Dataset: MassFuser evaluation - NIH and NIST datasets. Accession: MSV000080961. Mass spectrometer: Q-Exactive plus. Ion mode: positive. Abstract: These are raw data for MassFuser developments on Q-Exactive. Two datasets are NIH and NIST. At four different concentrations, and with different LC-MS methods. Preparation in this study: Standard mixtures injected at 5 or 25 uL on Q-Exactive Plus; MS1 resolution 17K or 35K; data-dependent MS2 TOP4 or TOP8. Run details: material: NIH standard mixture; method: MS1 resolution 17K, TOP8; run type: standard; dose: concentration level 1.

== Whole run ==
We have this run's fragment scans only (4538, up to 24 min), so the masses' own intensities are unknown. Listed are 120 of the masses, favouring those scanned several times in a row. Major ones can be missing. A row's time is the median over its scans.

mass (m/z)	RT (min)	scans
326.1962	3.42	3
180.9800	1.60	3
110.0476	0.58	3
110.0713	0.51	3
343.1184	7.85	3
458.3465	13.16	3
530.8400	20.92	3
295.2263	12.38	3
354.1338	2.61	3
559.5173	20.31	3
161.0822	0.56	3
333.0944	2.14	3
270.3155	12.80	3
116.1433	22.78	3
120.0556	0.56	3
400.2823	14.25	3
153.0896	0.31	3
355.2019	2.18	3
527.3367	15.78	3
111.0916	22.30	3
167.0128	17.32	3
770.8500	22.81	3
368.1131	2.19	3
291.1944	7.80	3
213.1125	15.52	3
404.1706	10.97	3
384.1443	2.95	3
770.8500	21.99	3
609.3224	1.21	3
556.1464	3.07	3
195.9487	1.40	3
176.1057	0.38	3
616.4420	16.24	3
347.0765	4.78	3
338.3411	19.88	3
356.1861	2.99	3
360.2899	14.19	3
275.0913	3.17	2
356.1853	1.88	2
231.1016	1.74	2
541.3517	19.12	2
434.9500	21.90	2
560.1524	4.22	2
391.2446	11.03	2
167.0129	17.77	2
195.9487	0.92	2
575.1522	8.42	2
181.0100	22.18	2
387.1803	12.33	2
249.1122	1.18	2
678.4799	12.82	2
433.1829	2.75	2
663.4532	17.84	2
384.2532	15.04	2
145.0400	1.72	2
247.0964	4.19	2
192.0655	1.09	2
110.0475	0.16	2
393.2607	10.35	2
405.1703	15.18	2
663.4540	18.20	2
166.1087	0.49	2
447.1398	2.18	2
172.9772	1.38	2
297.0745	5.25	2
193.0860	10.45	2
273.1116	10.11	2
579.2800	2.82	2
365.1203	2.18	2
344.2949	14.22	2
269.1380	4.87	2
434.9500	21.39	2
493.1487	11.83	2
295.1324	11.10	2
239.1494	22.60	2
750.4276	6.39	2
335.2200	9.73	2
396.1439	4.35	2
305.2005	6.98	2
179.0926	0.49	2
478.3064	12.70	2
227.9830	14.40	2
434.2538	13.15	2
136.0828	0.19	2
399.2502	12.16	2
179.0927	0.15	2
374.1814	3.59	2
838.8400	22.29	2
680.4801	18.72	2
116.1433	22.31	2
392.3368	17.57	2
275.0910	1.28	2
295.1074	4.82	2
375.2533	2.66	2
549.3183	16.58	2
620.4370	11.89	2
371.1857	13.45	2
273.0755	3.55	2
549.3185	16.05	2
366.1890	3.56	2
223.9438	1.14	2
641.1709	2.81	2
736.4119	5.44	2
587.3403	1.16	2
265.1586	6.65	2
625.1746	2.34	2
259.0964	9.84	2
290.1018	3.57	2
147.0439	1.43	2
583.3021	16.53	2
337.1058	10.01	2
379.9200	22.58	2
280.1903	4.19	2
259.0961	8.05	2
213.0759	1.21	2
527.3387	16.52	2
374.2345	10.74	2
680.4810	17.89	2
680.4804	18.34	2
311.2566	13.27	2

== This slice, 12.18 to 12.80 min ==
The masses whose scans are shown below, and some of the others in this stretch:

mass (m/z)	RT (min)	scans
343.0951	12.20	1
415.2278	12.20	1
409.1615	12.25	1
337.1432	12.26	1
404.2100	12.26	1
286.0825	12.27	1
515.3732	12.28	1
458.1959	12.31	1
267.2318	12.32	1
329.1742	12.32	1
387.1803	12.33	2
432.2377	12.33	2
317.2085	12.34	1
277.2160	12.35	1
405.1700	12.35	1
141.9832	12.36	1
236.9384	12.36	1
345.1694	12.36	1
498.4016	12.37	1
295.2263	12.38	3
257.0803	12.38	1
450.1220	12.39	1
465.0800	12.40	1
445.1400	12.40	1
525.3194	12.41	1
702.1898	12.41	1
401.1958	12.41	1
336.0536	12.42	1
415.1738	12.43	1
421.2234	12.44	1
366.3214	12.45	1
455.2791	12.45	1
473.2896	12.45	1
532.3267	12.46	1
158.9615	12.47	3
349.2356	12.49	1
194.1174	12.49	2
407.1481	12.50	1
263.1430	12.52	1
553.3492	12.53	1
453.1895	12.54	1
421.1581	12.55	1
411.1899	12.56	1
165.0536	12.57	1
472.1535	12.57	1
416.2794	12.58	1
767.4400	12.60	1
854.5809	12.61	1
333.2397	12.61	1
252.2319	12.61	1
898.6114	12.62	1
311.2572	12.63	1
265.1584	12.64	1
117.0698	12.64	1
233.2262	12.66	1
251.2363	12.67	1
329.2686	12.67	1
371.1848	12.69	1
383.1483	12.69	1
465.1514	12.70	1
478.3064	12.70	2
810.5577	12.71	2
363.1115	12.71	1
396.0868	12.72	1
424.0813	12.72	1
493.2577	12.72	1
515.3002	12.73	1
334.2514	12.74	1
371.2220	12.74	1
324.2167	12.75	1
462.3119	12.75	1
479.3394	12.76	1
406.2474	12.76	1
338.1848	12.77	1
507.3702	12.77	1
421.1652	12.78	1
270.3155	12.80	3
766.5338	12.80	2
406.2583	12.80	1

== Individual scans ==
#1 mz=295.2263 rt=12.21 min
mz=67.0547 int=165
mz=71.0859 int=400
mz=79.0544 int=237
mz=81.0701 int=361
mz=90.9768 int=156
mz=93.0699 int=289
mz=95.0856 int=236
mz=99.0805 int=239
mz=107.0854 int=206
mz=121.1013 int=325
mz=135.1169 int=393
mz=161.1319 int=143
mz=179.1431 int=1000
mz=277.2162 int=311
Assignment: FA 18:3;O, C18H30O3, [M+H]+ (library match). Belongs to fatty acid.
Peak assignments:
67.0547 = C5H7+
71.0859 = C5H11+
79.0544 = C6H7+
81.0701 = C6H9+
93.0699 = C7H9+
95.0856 = C7H11+
99.0805 = C6H11O+ (loss of C12H20O2)
107.0854 = C8H11+ (loss of C10H20O3)
121.1013 = C9H13+ (loss of C9H18O3)
135.1169 = C10H15+ (loss of C8H16O3)
161.1319 = C12H17+ (loss of C6H14O3)
179.1431 = C12H19O+ (loss of C6H12O2)
277.2162 = C18H29O2+ (loss of H2O)

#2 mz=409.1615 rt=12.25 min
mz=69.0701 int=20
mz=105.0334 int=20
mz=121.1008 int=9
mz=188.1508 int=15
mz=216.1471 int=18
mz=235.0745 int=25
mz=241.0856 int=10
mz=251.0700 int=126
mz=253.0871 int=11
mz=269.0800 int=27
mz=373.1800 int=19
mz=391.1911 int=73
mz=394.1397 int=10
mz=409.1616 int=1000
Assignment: [M+Na]+ of C22H26O6; a weak lead is (+)Gomisin-M2, COc1cc2c(c(OC)c1OC)-c1c(cc3c(c1O)OCO3)CC(C)C(C)C2 or something close to it. Likely class: Tannins. This ion alone may not settle the call.
Peak assignments:
69.0701 = C5H9+
105.0334 = C7H5O+
121.1008 = C9H13+
235.0745 = C16H11O2+
241.0856 = C15H13O3+ (loss of C7H13NaO3)
251.0700 = C16H11O3+
253.0871 = C16H13O3+ (loss of C6H13NaO3)
269.0800 = C16H13O4+ (loss of C6H13NaO2)
409.1616 = precursor

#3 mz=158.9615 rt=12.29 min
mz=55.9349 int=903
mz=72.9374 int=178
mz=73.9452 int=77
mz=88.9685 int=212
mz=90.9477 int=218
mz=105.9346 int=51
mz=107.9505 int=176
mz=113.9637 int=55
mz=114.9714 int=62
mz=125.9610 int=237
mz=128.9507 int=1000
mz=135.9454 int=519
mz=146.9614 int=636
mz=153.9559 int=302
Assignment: Likely salt cluster ion.

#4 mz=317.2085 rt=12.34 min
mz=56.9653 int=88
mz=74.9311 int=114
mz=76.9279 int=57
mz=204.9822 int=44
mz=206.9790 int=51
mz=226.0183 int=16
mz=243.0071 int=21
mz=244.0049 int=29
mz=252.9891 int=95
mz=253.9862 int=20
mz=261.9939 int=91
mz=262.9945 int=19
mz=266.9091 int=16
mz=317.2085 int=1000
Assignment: Comes out with scan 1, and together they fit one molecule, C18H30O3, as [M+H]+ there and [M+Na]+ here. That would make the ion C18H30NaO3+.

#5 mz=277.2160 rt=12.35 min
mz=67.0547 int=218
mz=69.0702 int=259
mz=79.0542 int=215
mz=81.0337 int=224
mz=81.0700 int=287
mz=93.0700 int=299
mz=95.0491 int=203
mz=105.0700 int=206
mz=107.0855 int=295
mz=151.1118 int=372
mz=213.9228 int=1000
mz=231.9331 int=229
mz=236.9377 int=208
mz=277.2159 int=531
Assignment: Appears at about the same time as scan 1, and together they fit one molecule, C18H30O3, as [M+H]+ there and [M+H-H2O]+ here. So this ion is probably C18H29O2+.
Peak assignments:
67.0547 = C5H7+
69.0702 = C5H9+
79.0542 = C6H7+ (loss of C12H22O2)
81.0337 = C5H5O+ (loss of C13H24O)
81.0700 = C6H9+ (loss of C12H20O2)
93.0700 = C7H9+ (loss of C11H20O2)
95.0491 = C6H7O+ (loss of C12H22O)
105.0700 = C8H9+ (loss of C10H20O2)
107.0855 = C8H11+ (loss of C10H18O2)
151.1118 = C10H15O+ (loss of C8H14O)
277.2159 = precursor

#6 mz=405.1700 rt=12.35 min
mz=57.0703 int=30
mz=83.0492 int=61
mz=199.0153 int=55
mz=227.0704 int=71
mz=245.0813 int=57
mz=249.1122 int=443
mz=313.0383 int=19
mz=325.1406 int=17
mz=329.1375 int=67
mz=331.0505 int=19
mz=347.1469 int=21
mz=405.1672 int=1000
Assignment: Low-mass fragments fit 83.0492 C5H7O+, 57.0703 C4H9+. No confident formula. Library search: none.

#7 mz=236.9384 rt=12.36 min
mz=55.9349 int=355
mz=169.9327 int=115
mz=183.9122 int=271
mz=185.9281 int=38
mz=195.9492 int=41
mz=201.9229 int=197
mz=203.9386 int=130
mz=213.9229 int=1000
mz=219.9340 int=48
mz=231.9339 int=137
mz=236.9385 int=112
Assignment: Likely inorganic or metal-containing ion.

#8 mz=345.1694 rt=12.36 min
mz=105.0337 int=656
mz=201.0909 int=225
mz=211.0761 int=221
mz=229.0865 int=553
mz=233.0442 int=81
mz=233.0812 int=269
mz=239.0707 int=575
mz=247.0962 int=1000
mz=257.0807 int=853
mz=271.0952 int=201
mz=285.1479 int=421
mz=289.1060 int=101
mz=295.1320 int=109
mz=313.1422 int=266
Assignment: Ion C20H25O5+, likely [M+H]+ of C20H24O5; structure open.
Peak assignments:
105.0337 = C7H5O+
201.0909 = C13H13O2+ (loss of C7H12O3)
211.0761 = C14H11O2+ (loss of C6H14O3)
229.0865 = C14H13O3+ (loss of C6H12O2)
233.0442 = C12H9O5+ (loss of C8H16)
233.0812 = C13H13O4+ (loss of C7H12O)
247.0962 = C14H15O4+ (loss of C6H10O)
257.0807 = C15H13O4+ (loss of C5H12O)
285.1479 = C18H21O3+ (loss of C2H4O2)
289.1060 = C16H17O5+ (loss of C4H8)
295.1320 = C19H19O3+
313.1422 = C19H21O4+ (loss of CH4O)

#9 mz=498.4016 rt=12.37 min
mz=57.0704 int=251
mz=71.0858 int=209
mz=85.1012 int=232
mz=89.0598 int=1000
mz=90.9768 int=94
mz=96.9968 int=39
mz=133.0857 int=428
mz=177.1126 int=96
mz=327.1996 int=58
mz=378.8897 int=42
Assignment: [M+NH4]+ of C25H52O8; a weak lead is CCCCCCCCCCCOCCOCCOCCOCCOCCOCCOCCO or something close to it. Likely class: Organooxygen compounds.
Peak assignments:
57.0704 = C4H9+
71.0858 = C5H11+
85.1012 = C6H13+
89.0598 = C4H9O2+
133.0857 = C6H13O3+
177.1126 = C8H17O4+

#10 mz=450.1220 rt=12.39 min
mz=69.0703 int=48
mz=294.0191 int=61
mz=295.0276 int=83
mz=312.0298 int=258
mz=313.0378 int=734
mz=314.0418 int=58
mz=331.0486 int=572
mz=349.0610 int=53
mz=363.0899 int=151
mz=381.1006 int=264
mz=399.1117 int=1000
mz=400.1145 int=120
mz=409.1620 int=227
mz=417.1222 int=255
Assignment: Ranked ion formulas (unconfirmed): C21H24NO8S+, score 0.78. Assuming C21H24NO8S+: assigned ions: 381.1006 C18H21O7S+, 363.0899 C18H19O6S+, 331.0486 C13H15O8S+, 313.0378 C13H13O7S+, 295.0276 C13H11O6S+, 69.0703 C5H9+. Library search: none.

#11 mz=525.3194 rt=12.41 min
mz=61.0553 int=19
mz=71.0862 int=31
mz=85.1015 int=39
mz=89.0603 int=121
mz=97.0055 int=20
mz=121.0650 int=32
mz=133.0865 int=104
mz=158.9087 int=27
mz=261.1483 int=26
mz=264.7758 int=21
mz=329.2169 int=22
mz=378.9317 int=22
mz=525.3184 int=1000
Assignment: Best ion formula, uncertain: C30H46NaO6+.
Peak assignments:
71.0862 = C5H11+
85.1015 = C6H13+
121.0650 = C8H9O+
261.1483 = C16H21O3+
525.3184 = precursor

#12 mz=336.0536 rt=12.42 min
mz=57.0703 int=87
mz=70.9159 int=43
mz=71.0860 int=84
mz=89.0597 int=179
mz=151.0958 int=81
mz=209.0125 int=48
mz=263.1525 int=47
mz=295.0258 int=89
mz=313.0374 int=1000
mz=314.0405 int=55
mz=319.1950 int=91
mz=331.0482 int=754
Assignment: Low-mass fragments fit 89.0597 C4H9O2+, 71.0860 C5H11+, 57.0703 C4H9+. No confident formula. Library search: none.

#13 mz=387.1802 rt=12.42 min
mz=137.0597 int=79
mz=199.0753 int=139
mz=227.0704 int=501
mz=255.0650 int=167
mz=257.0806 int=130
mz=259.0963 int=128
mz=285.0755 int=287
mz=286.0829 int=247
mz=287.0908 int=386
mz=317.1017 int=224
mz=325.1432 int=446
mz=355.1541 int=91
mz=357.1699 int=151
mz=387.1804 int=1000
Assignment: Elutes with scan 2, and the two masses fit one molecule, C22H26O6, as [M+Na]+ there and [M+H]+ here. The ion is then C22H27O6+.
Peak assignments:
137.0597 = C8H9O2+
199.0753 = C13H11O2+ (loss of C9H16O4)
227.0704 = C14H11O3+ (loss of C8H16O3)
255.0650 = C15H11O4+ (loss of C7H16O2)
257.0806 = C15H13O4+ (loss of C7H14O2)
259.0963 = C15H15O4+ (loss of C7H12O2)
285.0755 = C16H13O5+ (loss of C6H14O)
286.0829 = C16H14O5+•
287.0908 = C16H15O5+ (loss of C6H12O)
317.1017 = C17H17O6+ (loss of C5H10)
325.1432 = C20H21O4+ (loss of C2H6O2)
355.1541 = C21H23O5+ (loss of CH4O)
357.1699 = C21H25O5+ (loss of CH2O)
387.1804 = precursor
Chance of each structure for C22H26O6 [M+H]+:
Gomisin L2, COc1c(O)cc2c(c1OC)-c1c(cc3c(c1OC)OCO3)CC(C)C(C)C2, p=18%
(+)Gomisin-M2, COc1cc2c(c(OC)c1OC)-c1c(cc3c(c1O)OCO3)CC(C)C(C)C2, p=10%
Schisanhenol B, COc1cc2c(c(O)c1OC)-c1c(cc3c(c1OC)OCO3)CC(C)C(C)C2, p=8%
other, p=64%

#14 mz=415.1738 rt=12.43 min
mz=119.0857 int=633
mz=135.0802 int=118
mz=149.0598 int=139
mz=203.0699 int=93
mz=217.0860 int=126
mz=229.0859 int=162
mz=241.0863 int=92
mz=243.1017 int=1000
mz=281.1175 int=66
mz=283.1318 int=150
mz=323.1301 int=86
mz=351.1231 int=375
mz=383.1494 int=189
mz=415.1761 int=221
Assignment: Mass differences fit C5H8O4 to 283.1318. Low-mass fragments fit 119.0857 C9H11+. Ranked ion formulas (unconfirmed): C23H27O7+, score 0.22. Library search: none.

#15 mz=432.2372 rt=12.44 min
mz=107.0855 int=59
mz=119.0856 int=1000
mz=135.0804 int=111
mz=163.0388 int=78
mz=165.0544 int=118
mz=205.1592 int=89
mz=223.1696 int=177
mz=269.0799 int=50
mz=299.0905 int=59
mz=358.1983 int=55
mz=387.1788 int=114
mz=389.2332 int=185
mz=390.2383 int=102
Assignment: Best ion formula, uncertain: C24H34NO6+. A better scan would help confirm this.
Peak assignments:
107.0855 = C8H11+
119.0856 = C9H11+
135.0804 = C9H11O+
163.0388 = C9H7O3+
165.0544 = C9H9O3+
205.1592 = C14H21O+
223.1696 = C14H23O2+
387.1788 = C22H27O6+ (loss of C2H7N)
389.2332 = C23H33O5+ (loss of HNCO)

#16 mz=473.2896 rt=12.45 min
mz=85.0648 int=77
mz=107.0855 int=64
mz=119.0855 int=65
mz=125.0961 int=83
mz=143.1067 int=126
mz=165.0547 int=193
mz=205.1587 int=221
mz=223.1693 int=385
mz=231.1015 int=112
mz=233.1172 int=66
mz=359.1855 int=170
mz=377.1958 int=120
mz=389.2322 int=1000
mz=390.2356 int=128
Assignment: Ion C28H41O6+, likely [M+H]+ of C28H40O6; structure open.
Peak assignments:
85.0648 = C5H9O+
107.0855 = C8H11+
119.0855 = C9H11+
125.0961 = C8H13O+
143.1067 = C8H15O2+
165.0547 = C9H9O3+
205.1587 = C14H21O+
223.1693 = C14H23O2+
231.1015 = C14H15O3+
233.1172 = C14H17O3+
359.1855 = C21H27O5+ (loss of C7H14O)
377.1958 = C21H29O6+ (loss of C7H12)
389.2322 = C23H33O5+ (loss of C5H8O)

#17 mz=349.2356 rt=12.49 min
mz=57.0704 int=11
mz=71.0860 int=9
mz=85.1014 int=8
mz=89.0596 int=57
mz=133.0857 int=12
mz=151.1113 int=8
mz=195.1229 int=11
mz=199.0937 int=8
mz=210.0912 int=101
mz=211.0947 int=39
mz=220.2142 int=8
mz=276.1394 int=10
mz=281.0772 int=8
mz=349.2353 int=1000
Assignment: Low-mass fragments fit 89.0596 C4H9O2+, 85.1014 C6H13+, 71.0860 C5H11+, 57.0704 C4H9+. No confident formula. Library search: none.

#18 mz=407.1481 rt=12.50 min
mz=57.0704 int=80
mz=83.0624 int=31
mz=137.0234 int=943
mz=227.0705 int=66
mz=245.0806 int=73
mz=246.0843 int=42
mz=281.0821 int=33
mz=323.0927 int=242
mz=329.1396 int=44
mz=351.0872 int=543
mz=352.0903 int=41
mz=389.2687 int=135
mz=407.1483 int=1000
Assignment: Best ion formula, uncertain: C24H23O6+.
Peak assignments:
57.0704 = C4H9+
137.0234 = C7H5O3+
227.0705 = C14H11O3+ (loss of C10H12O3)
245.0806 = C14H13O4+ (loss of C10H10O2)
323.0927 = C19H15O5+ (loss of C5H8O)
351.0872 = C20H15O6+ (loss of C4H8)
407.1483 = precursor

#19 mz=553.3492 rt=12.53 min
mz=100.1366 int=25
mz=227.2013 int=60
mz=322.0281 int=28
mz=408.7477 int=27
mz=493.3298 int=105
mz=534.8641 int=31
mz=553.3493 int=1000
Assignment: Best ion formula, uncertain: C32H50NaO6+.
Peak assignments:
227.2013 = C14H27O2+
493.3298 = C30H46NaO4+ (loss of C2H4O2)
553.3493 = precursor

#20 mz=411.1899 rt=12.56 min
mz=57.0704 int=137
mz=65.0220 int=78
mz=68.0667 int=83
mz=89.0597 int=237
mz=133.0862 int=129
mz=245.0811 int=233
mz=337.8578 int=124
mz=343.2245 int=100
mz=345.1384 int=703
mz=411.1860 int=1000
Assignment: Low-mass fragments fit 133.0862 C6H13O3+, 89.0597 C4H9O2+, 57.0704 C4H9+. No confident formula. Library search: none.

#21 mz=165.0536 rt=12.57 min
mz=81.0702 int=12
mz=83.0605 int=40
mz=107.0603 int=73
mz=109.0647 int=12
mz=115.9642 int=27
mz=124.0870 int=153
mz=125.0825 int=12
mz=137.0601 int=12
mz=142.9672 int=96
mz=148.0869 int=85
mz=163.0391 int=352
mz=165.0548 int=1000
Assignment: Best ion formula, uncertain: C9H9O3+.

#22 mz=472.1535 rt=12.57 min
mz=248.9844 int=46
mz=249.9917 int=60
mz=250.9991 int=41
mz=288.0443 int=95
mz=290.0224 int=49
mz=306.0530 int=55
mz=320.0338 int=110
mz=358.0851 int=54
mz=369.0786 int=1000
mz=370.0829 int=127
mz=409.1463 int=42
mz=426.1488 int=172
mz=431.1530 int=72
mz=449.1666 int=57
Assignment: Mass differences fit CH2O2 to 426.1488. Ranked ion formulas (unconfirmed): C23H26N3O6S+, score 0.85. The first would be C23H25N3O6S as [M+H]+. Assuming C23H26N3O6S+: assigned product ions: 426.1488 C22H24N3O4S+, 369.0786 C20H17O5S+, 358.0851 C17H16N3O4S+, 320.0338 C13H10N3O5S+, 290.0224 C12H8N3O4S+, 288.0443 C13H10N3O3S+. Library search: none.

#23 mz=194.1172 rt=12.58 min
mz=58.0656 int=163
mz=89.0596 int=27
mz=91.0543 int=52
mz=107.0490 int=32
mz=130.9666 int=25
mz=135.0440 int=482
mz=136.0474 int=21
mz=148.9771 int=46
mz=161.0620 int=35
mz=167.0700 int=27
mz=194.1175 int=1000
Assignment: Tentatively (4-carboxyphenyl)methyl-trimethylazanium, C[N+](C)(C)Cc1ccc(C(=O)O)cc1 (C11H16NO2, [M]+).
Peak assignments:
58.0656 = C3H8N+ (loss of C8H8O2)
91.0543 = C7H7+ (loss of C4H9NO2)
107.0490 = C7H7O+ (loss of C4H9NO)
135.0440 = C8H7O2+ (loss of C3H9N)
194.1175 = precursor
Chance of each structure for C11H16NO2 [M]+:
(4-carboxyphenyl)methyl-trimethylazanium, C[N+](C)(C)Cc1ccc(C(=O)O)cc1, p=55%
(3-carboxyphenyl)methyl-trimethylazanium, C[N+](C)(C)Cc1cccc(C(=O)O)c1, p=6%
other, p=39%

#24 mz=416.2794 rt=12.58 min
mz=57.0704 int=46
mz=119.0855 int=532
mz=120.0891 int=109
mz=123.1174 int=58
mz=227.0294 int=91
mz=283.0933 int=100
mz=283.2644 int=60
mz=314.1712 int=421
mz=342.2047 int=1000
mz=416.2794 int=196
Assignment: Low-mass fragments fit 123.1174 C9H15+, 119.0855 C9H11+. No confident formula. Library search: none.

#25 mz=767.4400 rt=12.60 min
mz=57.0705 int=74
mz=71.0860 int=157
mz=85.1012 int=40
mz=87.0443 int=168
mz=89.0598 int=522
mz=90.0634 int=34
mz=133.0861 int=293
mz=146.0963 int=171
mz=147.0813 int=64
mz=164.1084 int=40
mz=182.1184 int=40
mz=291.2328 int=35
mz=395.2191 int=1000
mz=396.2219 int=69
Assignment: Low-mass fragments fit 146.0963 C10H12N+, 133.0861 C6H13O3+, 89.0598 C4H9O2+, 87.0443 C4H7O2+, 71.0860 C5H11+, 57.0705 C4H9+. No confident formula. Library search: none.

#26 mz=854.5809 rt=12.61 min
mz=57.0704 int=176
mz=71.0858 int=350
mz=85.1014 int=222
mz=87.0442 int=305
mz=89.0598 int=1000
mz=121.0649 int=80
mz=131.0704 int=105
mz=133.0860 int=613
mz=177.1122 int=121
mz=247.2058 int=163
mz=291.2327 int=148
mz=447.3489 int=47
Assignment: [M+NH4]+ of C43H80O15; a weak lead is CCCCCCCCCc1ccc(OCCOCCOCCOCCOCCOCCOCCOCCOCCOCCOCCOCCOCCOCCO)cc1 or something close to it.
Peak assignments:
57.0704 = C4H9+
71.0858 = C5H11+
85.1014 = C6H13+
87.0442 = C4H7O2+
89.0598 = C4H9O2+
121.0649 = C8H9O+
131.0704 = C6H11O3+
133.0860 = C6H13O3+
177.1122 = C8H17O4+
247.2058 = C17H27O+
291.2327 = C19H31O2+
Chance of each structure for C43H80O15 [M+NH4]+:
CCCCCCCCCc1ccc(OCCOCCOCCOCCOCCOCCOCCOCCOCCOCCOCCOCCOCCOCCO)cc1, p=33%
CCC(C)CCC(CC)c1ccc(OCCOCCOCCOCCOCCOCCOCCOCCOCCOCCOCCOCCOCCOCCO)cc1, p=6%
CCCCCCC(C)(C)c1ccc(OCCOCCOCCOCCOCCOCCOCCOCCOCCOCCOCCOCCOCCOCCO)cc1, p=4%
other, p=57%

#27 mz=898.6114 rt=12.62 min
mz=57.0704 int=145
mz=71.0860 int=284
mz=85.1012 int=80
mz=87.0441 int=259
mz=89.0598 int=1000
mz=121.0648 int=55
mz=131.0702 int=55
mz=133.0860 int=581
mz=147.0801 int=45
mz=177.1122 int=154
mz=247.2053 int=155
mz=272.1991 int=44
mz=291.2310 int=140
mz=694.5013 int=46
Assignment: [M+NH4]+ of C45H84O16; a weak lead is CCCCCCCCCc1ccc(OCCOCCOCCOCCOCCOCCOCCOCCOCCOCCOCCOCCOCCOCCOCCO)cc1 or something close to it. Likely class: Phenol ethers.
Peak assignments:
57.0704 = C4H9+
71.0860 = C5H11+
85.1012 = C6H13+
87.0441 = C4H7O2+
89.0598 = C4H9O2+
121.0648 = C8H9O+
131.0702 = C6H11O3+
133.0860 = C6H13O3+
147.0801 = C10H11O+
177.1122 = C8H17O4+
247.2053 = C17H27O+
291.2310 = C19H31O2+
Chance of each structure for C45H84O16 [M+NH4]+:
CCCCCCCCCc1ccc(OCCOCCOCCOCCOCCOCCOCCOCCOCCOCCOCCOCCOCCOCCOCCO)cc1, p=38%
CCCCCCCCCc1ccccc1OCCOCCOCCOCCOCCOCCOCCOCCOCCOCCOCCOCCOCCOCCOCCO, p=6%
CCC(C)CCC(CC)c1ccc(OCCOCCOCCOCCOCCOCCOCCOCCOCCOCCOCCOCCOCCOCCOCCO)cc1, p=4%
CCCCCCC(C)(C)c1ccc(OCCOCCOCCOCCOCCOCCOCCOCCOCCOCCOCCOCCOCCOCCOCCO)cc1, p=4%
CCCCCC(C)(CC)c1ccc(OCCOCCOCCOCCOCCOCCOCCOCCOCCOCCOCCOCCOCCOCCOCCO)cc1, p=3%
other, p=45%

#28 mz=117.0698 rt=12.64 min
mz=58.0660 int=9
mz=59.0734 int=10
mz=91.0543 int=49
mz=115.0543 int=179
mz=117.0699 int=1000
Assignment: Composition C9H9+; not identified further.

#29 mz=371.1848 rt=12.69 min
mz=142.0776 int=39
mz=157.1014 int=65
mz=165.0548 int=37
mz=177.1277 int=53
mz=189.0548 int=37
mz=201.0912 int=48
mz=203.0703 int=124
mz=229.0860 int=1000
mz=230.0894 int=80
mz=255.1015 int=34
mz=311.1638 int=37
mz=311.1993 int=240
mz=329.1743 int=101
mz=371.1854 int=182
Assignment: Ion C22H27O5+, likely [M+H]+ of C22H26O5; structure open.
Peak assignments:
157.1014 = C12H13+
177.1277 = C12H17O+ (loss of C10H10O4)
201.0912 = C13H13O2+ (loss of C9H14O3)
203.0703 = C12H11O3+ (loss of C10H16O2)
229.0860 = C14H13O3+ (loss of C8H14O2)
329.1743 = C20H25O4+ (loss of C2H2O)
371.1854 = precursor

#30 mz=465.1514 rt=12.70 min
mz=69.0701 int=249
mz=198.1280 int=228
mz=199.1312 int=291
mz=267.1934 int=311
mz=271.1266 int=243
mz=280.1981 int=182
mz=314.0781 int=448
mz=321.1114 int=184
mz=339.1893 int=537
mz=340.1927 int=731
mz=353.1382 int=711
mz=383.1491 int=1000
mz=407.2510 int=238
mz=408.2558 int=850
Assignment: Best ion formula, uncertain: C22H29N2O5S2+.

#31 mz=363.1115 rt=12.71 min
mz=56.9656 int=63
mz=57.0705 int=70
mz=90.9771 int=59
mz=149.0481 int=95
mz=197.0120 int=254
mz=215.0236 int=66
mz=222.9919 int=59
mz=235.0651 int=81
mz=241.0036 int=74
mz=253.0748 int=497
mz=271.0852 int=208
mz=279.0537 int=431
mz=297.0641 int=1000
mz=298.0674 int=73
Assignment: Likely metal adduct ion.

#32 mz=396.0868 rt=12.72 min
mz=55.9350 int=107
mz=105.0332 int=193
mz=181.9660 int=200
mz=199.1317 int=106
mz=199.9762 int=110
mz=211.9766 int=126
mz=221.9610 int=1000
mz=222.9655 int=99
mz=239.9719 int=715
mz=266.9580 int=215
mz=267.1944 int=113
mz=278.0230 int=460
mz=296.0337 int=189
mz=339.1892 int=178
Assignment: Likely inorganic or metal-containing ion.

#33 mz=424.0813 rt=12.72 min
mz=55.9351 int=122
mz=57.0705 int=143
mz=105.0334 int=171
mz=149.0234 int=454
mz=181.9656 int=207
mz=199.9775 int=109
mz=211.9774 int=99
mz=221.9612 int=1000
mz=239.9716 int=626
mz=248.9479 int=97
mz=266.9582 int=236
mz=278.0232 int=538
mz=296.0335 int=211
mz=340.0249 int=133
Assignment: Likely inorganic or metal-containing ion.

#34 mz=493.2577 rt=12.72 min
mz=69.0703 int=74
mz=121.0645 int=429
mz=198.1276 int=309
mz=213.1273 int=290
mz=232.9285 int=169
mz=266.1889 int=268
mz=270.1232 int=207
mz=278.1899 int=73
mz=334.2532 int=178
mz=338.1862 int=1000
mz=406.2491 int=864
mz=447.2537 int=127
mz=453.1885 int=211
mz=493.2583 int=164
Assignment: Ion C30H37O6+, likely [M+H]+ of C30H36O6; structure open. A better scan would help confirm this.
Peak assignments:
69.0703 = C5H9+
121.0645 = C8H9O+
213.1273 = C15H17O+
266.1889 = C16H26O3+•
338.1862 = C22H26O3+•
406.2491 = C27H34O3+•
447.2537 = C29H35O4+ (loss of CH2O2)
493.2583 = precursor
Chance of each structure for C30H36O6 [M+H]+:
C=C1C(=O)OC2C3=C(C4CC3(C)C3(C4)C(=O)OC4C5C(C)=CCC56OC6(C)CCC43)C(C)(O)CCC12, p=15%
other, p=85%

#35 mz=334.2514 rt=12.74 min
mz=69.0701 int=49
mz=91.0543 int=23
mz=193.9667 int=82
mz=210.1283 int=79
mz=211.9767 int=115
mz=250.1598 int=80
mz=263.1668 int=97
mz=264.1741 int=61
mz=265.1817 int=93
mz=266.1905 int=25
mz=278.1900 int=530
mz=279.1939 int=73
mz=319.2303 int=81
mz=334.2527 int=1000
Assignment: Ion C24H32N+, likely [M+H]+ of C24H31N; structure open.
Peak assignments:
69.0701 = C5H9+
91.0543 = C7H7+
210.1283 = C15H16N+ (loss of C9H16)
250.1598 = C18H20N+ (loss of C6H12)
263.1668 = C19H21N+•
264.1741 = C19H22N+ (loss of C5H10)
265.1817 = C19H23N+•
266.1905 = C19H24N+ (loss of C5H8)
278.1900 = C20H24N+ (loss of C4H8)
319.2303 = C23H29N+•
334.2527 = precursor

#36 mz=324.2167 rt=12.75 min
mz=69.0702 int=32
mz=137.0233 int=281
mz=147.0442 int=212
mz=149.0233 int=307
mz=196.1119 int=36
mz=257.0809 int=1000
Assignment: Ion C18H30NO4+, likely [M+NH4]+ of C18H26O4; structure open. Some main peaks are unassigned, so the spectrum may be mixed.

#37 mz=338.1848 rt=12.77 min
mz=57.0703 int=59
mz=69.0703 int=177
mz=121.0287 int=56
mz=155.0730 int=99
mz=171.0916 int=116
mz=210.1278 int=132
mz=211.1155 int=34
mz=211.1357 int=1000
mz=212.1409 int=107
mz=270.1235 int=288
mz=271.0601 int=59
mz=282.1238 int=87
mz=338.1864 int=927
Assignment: Ion C20H24N3O2+, likely [M+H]+ of C20H23N3O2; structure open.
Peak assignments:
57.0703 = C4H9+
69.0703 = C5H9+
121.0287 = C7H5O2+
171.0916 = C11H11N2+ (loss of C9H13NO2)
210.1278 = C15H16N+ (loss of C5H8N2O2)
211.1357 = C15H17N+•
270.1235 = C15H16N3O2+ (loss of C5H8)
282.1238 = C16H16N3O2+ (loss of C4H8)
338.1864 = precursor

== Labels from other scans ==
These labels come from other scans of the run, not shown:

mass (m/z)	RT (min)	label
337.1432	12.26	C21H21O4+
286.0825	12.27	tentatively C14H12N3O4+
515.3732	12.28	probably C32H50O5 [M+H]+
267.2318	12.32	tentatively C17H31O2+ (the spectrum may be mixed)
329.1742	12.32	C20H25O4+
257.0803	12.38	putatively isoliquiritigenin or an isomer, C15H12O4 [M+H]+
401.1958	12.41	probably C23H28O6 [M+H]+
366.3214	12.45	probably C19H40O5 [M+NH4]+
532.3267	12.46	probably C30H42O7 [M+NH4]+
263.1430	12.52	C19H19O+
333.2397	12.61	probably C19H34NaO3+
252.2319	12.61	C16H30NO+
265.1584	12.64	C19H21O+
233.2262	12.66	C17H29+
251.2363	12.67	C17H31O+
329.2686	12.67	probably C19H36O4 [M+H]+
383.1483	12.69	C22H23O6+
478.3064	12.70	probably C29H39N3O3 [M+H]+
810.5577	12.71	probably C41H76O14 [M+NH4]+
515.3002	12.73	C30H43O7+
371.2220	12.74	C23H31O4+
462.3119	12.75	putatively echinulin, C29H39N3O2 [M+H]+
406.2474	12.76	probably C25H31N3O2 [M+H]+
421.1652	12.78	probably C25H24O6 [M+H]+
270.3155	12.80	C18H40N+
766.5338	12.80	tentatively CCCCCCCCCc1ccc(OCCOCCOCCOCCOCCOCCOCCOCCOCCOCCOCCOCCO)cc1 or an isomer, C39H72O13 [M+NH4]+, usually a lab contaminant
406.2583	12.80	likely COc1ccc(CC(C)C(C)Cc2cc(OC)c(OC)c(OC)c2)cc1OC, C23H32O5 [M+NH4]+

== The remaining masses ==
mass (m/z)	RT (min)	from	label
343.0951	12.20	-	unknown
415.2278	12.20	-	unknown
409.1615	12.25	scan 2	tentatively (+)Gomisin-M2 or an isomer, C22H26O6 [M+Na]+
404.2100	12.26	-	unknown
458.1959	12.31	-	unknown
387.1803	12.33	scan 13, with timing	probably [M+H]+ of the molecule that gives 409.1615 (tentatively (+)Gomisin-M2 or an isomer)
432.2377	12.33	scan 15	tentatively C24H34NO6+
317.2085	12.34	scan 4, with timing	probably [M+Na]+ of the molecule that gives 295.2263 (putatively FA 18:3;O)
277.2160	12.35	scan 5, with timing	probably [M+H-H2O]+ of the molecule that gives 295.2263 (putatively FA 18:3;O)
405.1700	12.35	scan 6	unknown
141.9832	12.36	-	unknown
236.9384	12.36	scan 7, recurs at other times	probably an inorganic or metal-containing ion (perhaps background, or a peak's tail)
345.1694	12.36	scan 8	probably C20H24O5 [M+H]+
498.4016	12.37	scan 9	tentatively CCCCCCCCCCCOCCOCCOCCOCCOCCOCCOCCO or an isomer, C25H52O8 [M+NH4]+, usually a lab contaminant
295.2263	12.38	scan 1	putatively FA 18:3;O, C18H30O3 [M+H]+
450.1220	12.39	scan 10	unknown
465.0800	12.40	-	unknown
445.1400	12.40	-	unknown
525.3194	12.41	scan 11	tentatively C30H46NaO6+
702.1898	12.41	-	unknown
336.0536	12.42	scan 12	unknown
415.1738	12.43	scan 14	unknown
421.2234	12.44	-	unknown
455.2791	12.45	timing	probably [M+H-H2O]+ of the molecule that gives 473.2896 (C28H40O6)
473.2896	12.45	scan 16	probably C28H40O6 [M+H]+
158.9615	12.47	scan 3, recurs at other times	probably a salt cluster ion (perhaps background, or a peak's tail)
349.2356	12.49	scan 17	unknown
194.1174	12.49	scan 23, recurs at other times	tentatively (4-carboxyphenyl)methyl-trimethylazanium, C11H16NO2 [M]+, usually a lab contaminant (perhaps background, or a peak's tail)
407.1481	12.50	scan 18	tentatively C24H23O6+
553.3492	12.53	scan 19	tentatively C32H50NaO6+
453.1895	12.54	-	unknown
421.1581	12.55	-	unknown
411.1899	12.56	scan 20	unknown
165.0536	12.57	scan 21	tentatively C9H9O3+
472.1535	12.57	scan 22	unknown
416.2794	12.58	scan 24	unknown
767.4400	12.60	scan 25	unknown
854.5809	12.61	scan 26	tentatively CCCCCCCCCc1ccc(OCCOCCOCCOCCOCCOCCOCCOCCOCCOCCOCCOCCOCCOCCO)cc1 or an isomer, C43H80O15 [M+NH4]+, usually a lab contaminant
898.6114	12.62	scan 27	tentatively CCCCCCCCCc1ccc(OCCOCCOCCOCCOCCOCCOCCOCCOCCOCCOCCOCCOCCOCCOCCO)cc1 or an isomer, C45H84O16 [M+NH4]+, usually a lab contaminant
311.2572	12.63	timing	probably [M+H-H2O]+ of the molecule that gives 329.2686 (C19H36O4)
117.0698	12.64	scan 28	probably C9H9+
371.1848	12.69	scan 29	probably C22H26O5 [M+H]+
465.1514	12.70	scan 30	tentatively C22H29N2O5S2+
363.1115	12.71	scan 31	probably a metal adduct ion
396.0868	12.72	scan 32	probably an inorganic or metal-containing ion
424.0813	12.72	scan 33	probably an inorganic or metal-containing ion
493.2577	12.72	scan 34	probably C30H36O6 [M+H]+
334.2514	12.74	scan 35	probably C24H31N [M+H]+
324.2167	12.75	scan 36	probably C18H26O4 [M+NH4]+ (the spectrum may be mixed)
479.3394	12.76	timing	probably [M+NH4]+ of the molecule that gives 462.3119 (putatively echinulin)
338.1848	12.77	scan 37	probably C20H23N3O2 [M+H]+
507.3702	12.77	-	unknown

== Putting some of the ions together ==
- At 12.25 min, 2 masses probably come from one molecule, tentatively (+)Gomisin-M2 or an isomer (C22H26O6): 409.1615 [M+Na]+ and 387.1803 [M+H]+.
- At 12.38 min, 3 masses probably come from one molecule, putatively FA 18:3;O (C18H30O3): 295.2263 [M+H]+, 317.2085 [M+Na]+ and 277.2160 [M+H-H2O]+.
- At 12.45 min, 2 masses probably come from one molecule, C28H40O6: 473.2896 [M+H]+ and 455.2791 [M+H-H2O]+.
- At 12.67 min, 2 masses probably come from one molecule, C19H36O4: 329.2686 [M+H]+ and 311.2572 [M+H-H2O]+.
- At 12.75 min, 2 masses probably come from one molecule, putatively echinulin (C29H39N3O2): 462.3119 [M+H]+ and 479.3394 [M+NH4]+.